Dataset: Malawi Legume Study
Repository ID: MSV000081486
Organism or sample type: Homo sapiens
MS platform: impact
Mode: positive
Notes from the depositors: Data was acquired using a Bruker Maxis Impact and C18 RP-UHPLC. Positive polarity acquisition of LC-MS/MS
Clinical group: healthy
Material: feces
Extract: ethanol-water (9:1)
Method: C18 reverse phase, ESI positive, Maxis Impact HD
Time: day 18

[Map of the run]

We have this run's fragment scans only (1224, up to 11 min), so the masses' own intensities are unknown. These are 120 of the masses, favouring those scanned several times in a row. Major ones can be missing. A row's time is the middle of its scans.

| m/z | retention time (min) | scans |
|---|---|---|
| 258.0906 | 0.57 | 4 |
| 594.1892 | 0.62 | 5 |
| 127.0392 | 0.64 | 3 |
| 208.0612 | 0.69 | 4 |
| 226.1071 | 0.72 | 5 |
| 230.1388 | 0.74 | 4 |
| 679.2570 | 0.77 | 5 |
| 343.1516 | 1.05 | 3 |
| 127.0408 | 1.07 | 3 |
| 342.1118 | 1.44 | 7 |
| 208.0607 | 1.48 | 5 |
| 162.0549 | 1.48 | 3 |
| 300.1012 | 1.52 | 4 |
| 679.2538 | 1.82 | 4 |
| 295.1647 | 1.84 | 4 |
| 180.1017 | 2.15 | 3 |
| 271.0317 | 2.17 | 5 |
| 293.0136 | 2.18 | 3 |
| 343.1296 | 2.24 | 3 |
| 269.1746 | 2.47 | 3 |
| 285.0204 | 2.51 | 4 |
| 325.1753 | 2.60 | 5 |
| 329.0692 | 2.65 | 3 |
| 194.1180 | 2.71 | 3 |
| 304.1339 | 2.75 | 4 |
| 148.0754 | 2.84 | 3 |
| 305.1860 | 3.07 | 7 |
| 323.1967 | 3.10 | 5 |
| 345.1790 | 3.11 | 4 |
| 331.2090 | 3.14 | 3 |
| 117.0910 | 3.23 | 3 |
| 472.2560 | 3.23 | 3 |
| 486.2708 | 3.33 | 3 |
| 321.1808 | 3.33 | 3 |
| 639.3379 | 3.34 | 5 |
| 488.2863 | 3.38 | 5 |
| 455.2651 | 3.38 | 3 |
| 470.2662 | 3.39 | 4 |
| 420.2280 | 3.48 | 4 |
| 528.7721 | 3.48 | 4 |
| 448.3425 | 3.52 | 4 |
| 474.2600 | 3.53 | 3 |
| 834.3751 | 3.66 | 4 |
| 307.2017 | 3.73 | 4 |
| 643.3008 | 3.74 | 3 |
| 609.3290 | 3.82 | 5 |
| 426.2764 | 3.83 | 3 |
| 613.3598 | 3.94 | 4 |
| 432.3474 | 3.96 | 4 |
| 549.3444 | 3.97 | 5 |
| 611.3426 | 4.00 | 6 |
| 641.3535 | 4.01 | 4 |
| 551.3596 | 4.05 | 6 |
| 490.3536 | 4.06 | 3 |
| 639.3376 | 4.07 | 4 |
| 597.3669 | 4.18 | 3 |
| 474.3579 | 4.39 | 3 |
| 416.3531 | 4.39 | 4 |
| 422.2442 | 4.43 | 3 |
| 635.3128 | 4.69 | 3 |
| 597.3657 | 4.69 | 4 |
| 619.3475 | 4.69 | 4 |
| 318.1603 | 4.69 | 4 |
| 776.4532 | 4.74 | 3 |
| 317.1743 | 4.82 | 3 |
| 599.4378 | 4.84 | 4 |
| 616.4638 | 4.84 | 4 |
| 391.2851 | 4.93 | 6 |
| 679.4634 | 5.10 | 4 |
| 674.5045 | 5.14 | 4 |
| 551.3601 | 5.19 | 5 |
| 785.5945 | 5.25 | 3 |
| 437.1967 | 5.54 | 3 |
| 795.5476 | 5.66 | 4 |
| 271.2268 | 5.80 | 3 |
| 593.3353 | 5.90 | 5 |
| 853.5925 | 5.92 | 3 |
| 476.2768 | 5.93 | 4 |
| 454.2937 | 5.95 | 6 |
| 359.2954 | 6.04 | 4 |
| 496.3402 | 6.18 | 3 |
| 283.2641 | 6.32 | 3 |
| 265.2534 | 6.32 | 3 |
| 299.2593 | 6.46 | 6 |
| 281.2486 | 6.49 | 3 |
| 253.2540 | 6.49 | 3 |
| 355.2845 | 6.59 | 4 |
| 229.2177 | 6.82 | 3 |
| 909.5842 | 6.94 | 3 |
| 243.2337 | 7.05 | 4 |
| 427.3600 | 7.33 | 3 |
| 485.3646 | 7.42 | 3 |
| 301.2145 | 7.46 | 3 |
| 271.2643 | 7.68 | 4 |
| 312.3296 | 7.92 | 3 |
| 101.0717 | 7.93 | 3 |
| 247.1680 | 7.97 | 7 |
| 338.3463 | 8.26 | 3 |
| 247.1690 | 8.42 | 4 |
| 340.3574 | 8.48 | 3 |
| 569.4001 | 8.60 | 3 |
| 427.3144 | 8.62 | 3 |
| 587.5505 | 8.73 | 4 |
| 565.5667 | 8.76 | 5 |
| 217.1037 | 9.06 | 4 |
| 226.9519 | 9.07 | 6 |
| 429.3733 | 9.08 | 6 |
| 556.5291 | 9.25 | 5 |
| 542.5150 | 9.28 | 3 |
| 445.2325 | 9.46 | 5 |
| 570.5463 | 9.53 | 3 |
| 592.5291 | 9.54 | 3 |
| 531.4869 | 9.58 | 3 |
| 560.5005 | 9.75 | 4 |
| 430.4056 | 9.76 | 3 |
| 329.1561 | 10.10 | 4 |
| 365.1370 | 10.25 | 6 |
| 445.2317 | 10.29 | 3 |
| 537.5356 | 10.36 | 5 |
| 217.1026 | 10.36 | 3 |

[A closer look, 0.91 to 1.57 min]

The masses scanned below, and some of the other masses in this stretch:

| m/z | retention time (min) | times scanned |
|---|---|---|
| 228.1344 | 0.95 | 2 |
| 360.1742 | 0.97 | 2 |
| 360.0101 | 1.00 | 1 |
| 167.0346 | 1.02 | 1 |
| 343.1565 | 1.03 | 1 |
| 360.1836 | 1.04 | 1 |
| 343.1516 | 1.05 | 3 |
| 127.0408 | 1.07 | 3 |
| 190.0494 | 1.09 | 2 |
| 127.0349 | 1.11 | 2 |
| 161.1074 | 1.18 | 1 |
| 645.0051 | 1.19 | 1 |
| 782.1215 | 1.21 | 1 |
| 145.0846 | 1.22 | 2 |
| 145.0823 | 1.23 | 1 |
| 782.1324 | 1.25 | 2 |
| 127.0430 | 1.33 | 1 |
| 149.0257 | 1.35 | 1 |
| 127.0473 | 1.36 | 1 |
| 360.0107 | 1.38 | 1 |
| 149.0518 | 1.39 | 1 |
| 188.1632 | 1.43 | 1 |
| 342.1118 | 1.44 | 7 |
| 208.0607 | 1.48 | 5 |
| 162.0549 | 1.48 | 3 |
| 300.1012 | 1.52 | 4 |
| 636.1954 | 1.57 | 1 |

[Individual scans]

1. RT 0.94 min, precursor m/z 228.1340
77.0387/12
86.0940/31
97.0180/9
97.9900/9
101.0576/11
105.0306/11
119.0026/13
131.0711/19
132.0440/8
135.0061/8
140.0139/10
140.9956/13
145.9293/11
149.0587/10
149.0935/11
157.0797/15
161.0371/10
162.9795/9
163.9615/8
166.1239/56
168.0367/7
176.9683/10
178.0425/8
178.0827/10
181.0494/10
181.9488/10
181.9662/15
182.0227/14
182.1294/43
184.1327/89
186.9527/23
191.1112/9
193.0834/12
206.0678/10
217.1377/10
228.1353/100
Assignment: Mass differences fit CH2O2 to 182.1294. Formula candidates: C10H18N3O3+ 0.78. Top candidate: [M+H]+ of C10H17N3O3. Assuming C10H18N3O3+: peaks explained: 182.1294 C9H16N3O+, 132.0440 C8H6NO+, 131.0711 C6H11O3+, 105.0306 C2H5N2O3+, 77.0387 C6H5+. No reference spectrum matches.

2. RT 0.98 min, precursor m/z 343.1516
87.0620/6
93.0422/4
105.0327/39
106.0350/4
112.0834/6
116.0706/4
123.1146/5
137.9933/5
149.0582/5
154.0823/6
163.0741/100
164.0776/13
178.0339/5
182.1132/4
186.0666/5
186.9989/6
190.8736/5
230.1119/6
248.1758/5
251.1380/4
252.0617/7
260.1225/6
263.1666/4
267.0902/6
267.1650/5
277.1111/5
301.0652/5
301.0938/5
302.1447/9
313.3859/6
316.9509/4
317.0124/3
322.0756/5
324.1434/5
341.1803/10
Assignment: Likely Di(propylene glycol) dibenzoate, CC(COCC(C)OC(=O)c1ccccc1)OC(=O)c1ccccc1 or a close isomer (C20H22O5, [M+H]+). (p = 0.72).
Candidates for C20H22O5 [M+H]+, with the chance of each:
Di(propylene glycol) dibenzoate, CC(COCC(C)OC(=O)c1ccccc1)OC(=O)c1ccccc1, p=0.43
none of these, p=0.57
Assigned peaks:
105.0327 C7H5O+
163.0741 C10H11O2+

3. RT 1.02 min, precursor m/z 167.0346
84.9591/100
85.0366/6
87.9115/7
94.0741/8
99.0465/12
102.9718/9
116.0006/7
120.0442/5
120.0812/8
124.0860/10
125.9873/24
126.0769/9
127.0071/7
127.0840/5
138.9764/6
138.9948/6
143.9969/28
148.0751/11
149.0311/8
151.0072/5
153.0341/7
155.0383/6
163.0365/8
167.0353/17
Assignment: Probably not a sample metabolite as such: calcium adduct ion, CaC5H9N3O+. (p = 0.62)

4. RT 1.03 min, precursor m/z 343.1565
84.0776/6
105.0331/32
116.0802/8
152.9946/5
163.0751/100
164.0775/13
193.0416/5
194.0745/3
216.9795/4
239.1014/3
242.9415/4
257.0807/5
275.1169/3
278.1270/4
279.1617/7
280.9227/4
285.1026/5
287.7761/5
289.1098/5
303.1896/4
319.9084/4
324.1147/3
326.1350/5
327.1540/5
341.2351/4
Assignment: Tentatively Di(propylene glycol) dibenzoate, CC(COCC(C)OC(=O)c1ccccc1)OC(=O)c1ccccc1 or a related isomer (C20H22O5, [M+H]+). This scan alone may not settle the call. (p = 0.65).
Candidates for C20H22O5 [M+H]+, with the chance of each:
Di(propylene glycol) dibenzoate, CC(COCC(C)OC(=O)c1ccccc1)OC(=O)c1ccccc1, p=0.42
2-(2-benzoyloxypropoxy)propyl benzoate, CC(COC(=O)c1ccccc1)OCC(C)OC(=O)c1ccccc1, p=0.06
3-(3-benzoyloxypropoxy)propyl benzoate, O=C(OCCCOCCCOC(=O)c1ccccc1)c1ccccc1, p=0.05
none of these, p=0.47
Assigned peaks:
105.0331 C7H5O+
163.0751 C10H11O2+
257.0807 C15H13O4+ (C5H10O lost)

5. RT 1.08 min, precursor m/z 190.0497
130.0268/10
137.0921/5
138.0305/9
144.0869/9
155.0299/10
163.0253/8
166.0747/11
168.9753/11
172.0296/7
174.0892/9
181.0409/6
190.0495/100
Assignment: Tentative composition C10H8NO3+. This scan alone may not settle the call.

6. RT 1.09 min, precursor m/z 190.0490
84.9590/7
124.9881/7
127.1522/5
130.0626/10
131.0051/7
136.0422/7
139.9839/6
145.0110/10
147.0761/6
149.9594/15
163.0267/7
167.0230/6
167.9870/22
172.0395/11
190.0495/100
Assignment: Tentative composition C10H8NO3+. This scan alone may not settle the call.

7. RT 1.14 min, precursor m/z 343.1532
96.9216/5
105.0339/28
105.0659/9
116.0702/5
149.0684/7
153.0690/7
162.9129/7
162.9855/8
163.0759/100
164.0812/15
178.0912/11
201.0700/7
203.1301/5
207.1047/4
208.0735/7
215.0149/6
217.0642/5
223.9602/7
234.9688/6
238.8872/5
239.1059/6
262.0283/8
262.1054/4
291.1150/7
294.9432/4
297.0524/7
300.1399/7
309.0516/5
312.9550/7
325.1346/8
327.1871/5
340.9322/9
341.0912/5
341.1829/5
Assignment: [M+H]+ of C20H22O5; best candidate, uncertain: Di(propylene glycol) dibenzoate, CC(COCC(C)OC(=O)c1ccccc1)OC(=O)c1ccccc1. (p = 0.52).
Candidates for C20H22O5 [M+H]+, with the chance of each:
Di(propylene glycol) dibenzoate, CC(COCC(C)OC(=O)c1ccccc1)OC(=O)c1ccccc1, p=0.52
2-(2-benzoyloxypropoxy)propyl benzoate, CC(COC(=O)c1ccccc1)OCC(C)OC(=O)c1ccccc1, p=0.07
3-(3-benzoyloxypropoxy)propyl benzoate, O=C(OCCCOCCCOC(=O)c1ccccc1)c1ccccc1, p=0.05
none of these, p=0.36
Assigned peaks:
105.0339 C7H5O+
153.0690 C12H9+
163.0759 C10H11O2+
239.1059 C16H15O2+

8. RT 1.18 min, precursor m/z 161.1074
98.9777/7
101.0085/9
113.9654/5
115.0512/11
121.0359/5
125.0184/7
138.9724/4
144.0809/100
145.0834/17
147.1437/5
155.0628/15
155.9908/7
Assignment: [M+H]+ of C10H12N2; best candidate, uncertain: Tryptamine, NCCc1c[nH]c2ccccc12. This scan alone may not settle the call. (p = 0.55).
Candidates for C10H12N2 [M+H]+, with the chance of each:
Tryptamine, NCCc1c[nH]c2ccccc12, p=0.55
none of these, p=0.45
Assigned peaks:
144.0809 C10H10N+ (NH3 lost)

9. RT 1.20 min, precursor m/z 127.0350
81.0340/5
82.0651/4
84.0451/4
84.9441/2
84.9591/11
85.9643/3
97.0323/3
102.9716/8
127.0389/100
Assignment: No confident formula. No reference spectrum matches.

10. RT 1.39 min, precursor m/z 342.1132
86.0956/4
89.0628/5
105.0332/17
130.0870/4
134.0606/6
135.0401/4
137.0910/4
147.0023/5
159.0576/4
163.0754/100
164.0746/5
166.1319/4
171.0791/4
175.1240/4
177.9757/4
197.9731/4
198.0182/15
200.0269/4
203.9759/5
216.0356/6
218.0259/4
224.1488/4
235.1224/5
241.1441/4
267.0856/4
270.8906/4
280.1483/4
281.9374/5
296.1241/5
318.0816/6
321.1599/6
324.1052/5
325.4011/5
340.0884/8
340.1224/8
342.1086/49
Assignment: Formula candidates: C14H20N3O5S+ 0.08. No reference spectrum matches.

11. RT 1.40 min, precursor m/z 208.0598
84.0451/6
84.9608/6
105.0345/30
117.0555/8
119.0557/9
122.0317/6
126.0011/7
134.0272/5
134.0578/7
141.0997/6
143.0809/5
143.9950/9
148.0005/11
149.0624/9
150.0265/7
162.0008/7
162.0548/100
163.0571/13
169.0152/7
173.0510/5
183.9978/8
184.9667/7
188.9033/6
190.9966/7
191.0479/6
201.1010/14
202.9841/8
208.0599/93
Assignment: Tentative composition C10H10NO4+. (p = 0.60).
Assigned peaks:
84.0451 C4H6NO+
105.0345 C7H5O+
162.0548 C9H8NO2+ (CH2O2 lost)
208.0599 C10H10NO4+ (precursor)

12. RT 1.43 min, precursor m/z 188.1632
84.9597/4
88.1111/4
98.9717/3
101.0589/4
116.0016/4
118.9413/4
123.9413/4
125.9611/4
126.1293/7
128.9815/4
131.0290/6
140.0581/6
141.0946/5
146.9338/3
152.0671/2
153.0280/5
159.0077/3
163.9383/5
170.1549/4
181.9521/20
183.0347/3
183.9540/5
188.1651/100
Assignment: Small ions: 88.1111 C5H14N+. No confident formula. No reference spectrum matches.

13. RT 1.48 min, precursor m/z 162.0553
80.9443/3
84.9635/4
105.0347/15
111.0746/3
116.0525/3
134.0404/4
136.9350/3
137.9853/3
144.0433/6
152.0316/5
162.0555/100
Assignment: The ion is C9H8NO2+. Possibly formed in the source.

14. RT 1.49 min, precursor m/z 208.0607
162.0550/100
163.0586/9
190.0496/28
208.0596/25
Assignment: Ion C10H10NO4+, likely [M+H]+ of C10H9NO4; structure open. (p = 0.98).
Candidates for C10H9NO4 [M+H]+, with the chance of each:
2-(6-hydroxy-2-oxo-1,3-dihydroindol-3-yl)acetic acid, O=C(O)CC1C(=O)Nc2cc(O)ccc21, p=0.08
2-(7-hydroxy-2-oxo-1,3-dihydroindol-3-yl)acetic acid, O=C(O)CC1C(=O)Nc2c(O)cccc21, p=0.07
2-(5-hydroxy-2-oxo-1,3-dihydroindol-3-yl)acetic acid, O=C(O)CC1C(=O)Nc2ccc(O)cc21 (in silico), p=0.05
none of these, p=0.80
Assigned peaks:
162.0550 C9H8NO2+ (CH2O2 lost)
190.0496 C10H8NO3+ (H2O lost)
208.0596 C10H10NO4+ (precursor)

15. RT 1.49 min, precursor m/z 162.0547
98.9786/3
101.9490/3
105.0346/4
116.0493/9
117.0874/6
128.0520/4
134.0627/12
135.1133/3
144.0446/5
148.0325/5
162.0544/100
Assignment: The ion is C9H8NO2+. Possibly formed in the source.

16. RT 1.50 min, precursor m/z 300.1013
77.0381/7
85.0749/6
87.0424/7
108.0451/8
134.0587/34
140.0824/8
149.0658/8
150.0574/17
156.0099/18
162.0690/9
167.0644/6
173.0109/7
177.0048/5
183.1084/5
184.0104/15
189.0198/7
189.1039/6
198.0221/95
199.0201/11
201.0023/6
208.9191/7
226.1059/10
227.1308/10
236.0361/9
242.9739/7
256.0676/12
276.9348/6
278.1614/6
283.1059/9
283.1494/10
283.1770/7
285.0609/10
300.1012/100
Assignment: Tentative composition C12H18N3O4S+. (p = 0.60).
Assigned peaks:
77.0381 C6H5+
85.0749 C4H9N2+
108.0451 C6H6NO+
140.0824 C6H10N3O+
150.0574 C5H12NO2S+
162.0690 C5H12N3OS+
167.0644 C8H11N2S+
189.1039 C11H13N2O+
198.0221 C8H8NO3S+
226.1059 C11H16NO4+ (CH2N2S lost)
236.0361 C11H10NO3S+
300.1012 C12H18N3O4S+ (precursor)

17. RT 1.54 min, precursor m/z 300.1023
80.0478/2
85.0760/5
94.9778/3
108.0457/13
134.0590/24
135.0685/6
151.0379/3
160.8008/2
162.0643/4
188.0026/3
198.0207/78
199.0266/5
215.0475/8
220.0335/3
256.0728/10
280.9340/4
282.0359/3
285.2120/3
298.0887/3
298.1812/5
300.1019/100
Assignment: Ion C12H18N3O4S+, likely [M+H]+ of C12H17N3O4S; structure open. (p = 0.82). Class: Benzene and substituted derivatives.
Assigned peaks:
85.0760 C4H9N2+
108.0457 C6H6NO+
134.0590 C8H8NO+
198.0207 C8H8NO3S+
215.0475 C8H11N2O3S+ (C4H7NO lost)
300.1019 C12H18N3O4S+ (precursor)

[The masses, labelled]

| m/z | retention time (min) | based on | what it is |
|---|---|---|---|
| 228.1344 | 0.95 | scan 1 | unlabelled |
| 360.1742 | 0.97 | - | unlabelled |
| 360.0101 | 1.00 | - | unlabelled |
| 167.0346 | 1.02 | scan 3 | probably a calcium adduct ion |
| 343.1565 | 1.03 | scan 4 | tentatively Di(propylene glycol) dibenzoate or an isomer, C20H22O5 [M+H]+, usually a lab contaminant |
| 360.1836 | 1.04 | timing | probably [M+NH4]+ of the molecule that gives 343.1565 (tentatively Di(propylene glycol) dibenzoate or an isomer), usually a lab contaminant |
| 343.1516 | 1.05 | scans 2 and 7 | likely Di(propylene glycol) dibenzoate or an isomer, C20H22O5 [M+H]+, usually a lab contaminant |
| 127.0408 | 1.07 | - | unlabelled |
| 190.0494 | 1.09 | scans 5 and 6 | tentatively C10H8NO3+ |
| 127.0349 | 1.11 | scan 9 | unlabelled |
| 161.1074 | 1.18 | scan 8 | tentatively Tryptamine, C10H12N2 [M+H]+ |
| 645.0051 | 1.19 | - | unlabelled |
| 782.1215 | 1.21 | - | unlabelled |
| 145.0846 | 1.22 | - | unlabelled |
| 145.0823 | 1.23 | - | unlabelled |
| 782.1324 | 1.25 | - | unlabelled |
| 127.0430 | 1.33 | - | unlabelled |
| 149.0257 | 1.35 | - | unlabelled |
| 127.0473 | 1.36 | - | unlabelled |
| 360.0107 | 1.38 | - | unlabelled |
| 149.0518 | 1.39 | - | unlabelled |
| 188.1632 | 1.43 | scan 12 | unlabelled |
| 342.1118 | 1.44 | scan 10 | unlabelled |
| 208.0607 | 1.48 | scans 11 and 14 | probably C10H9NO4 [M+H]+ |
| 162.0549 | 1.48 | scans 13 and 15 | probably C9H8NO2+ |
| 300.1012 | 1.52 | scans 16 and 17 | probably C12H17N3O4S [M+H]+ |
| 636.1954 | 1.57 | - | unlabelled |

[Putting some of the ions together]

- At 1.03 min, 2 masses probably come from one molecule, tentatively Di(propylene glycol) dibenzoate or an isomer (C20H22O5), usually a lab contaminant: 343.1565 [M+H]+ and 360.1836 [M+NH4]+.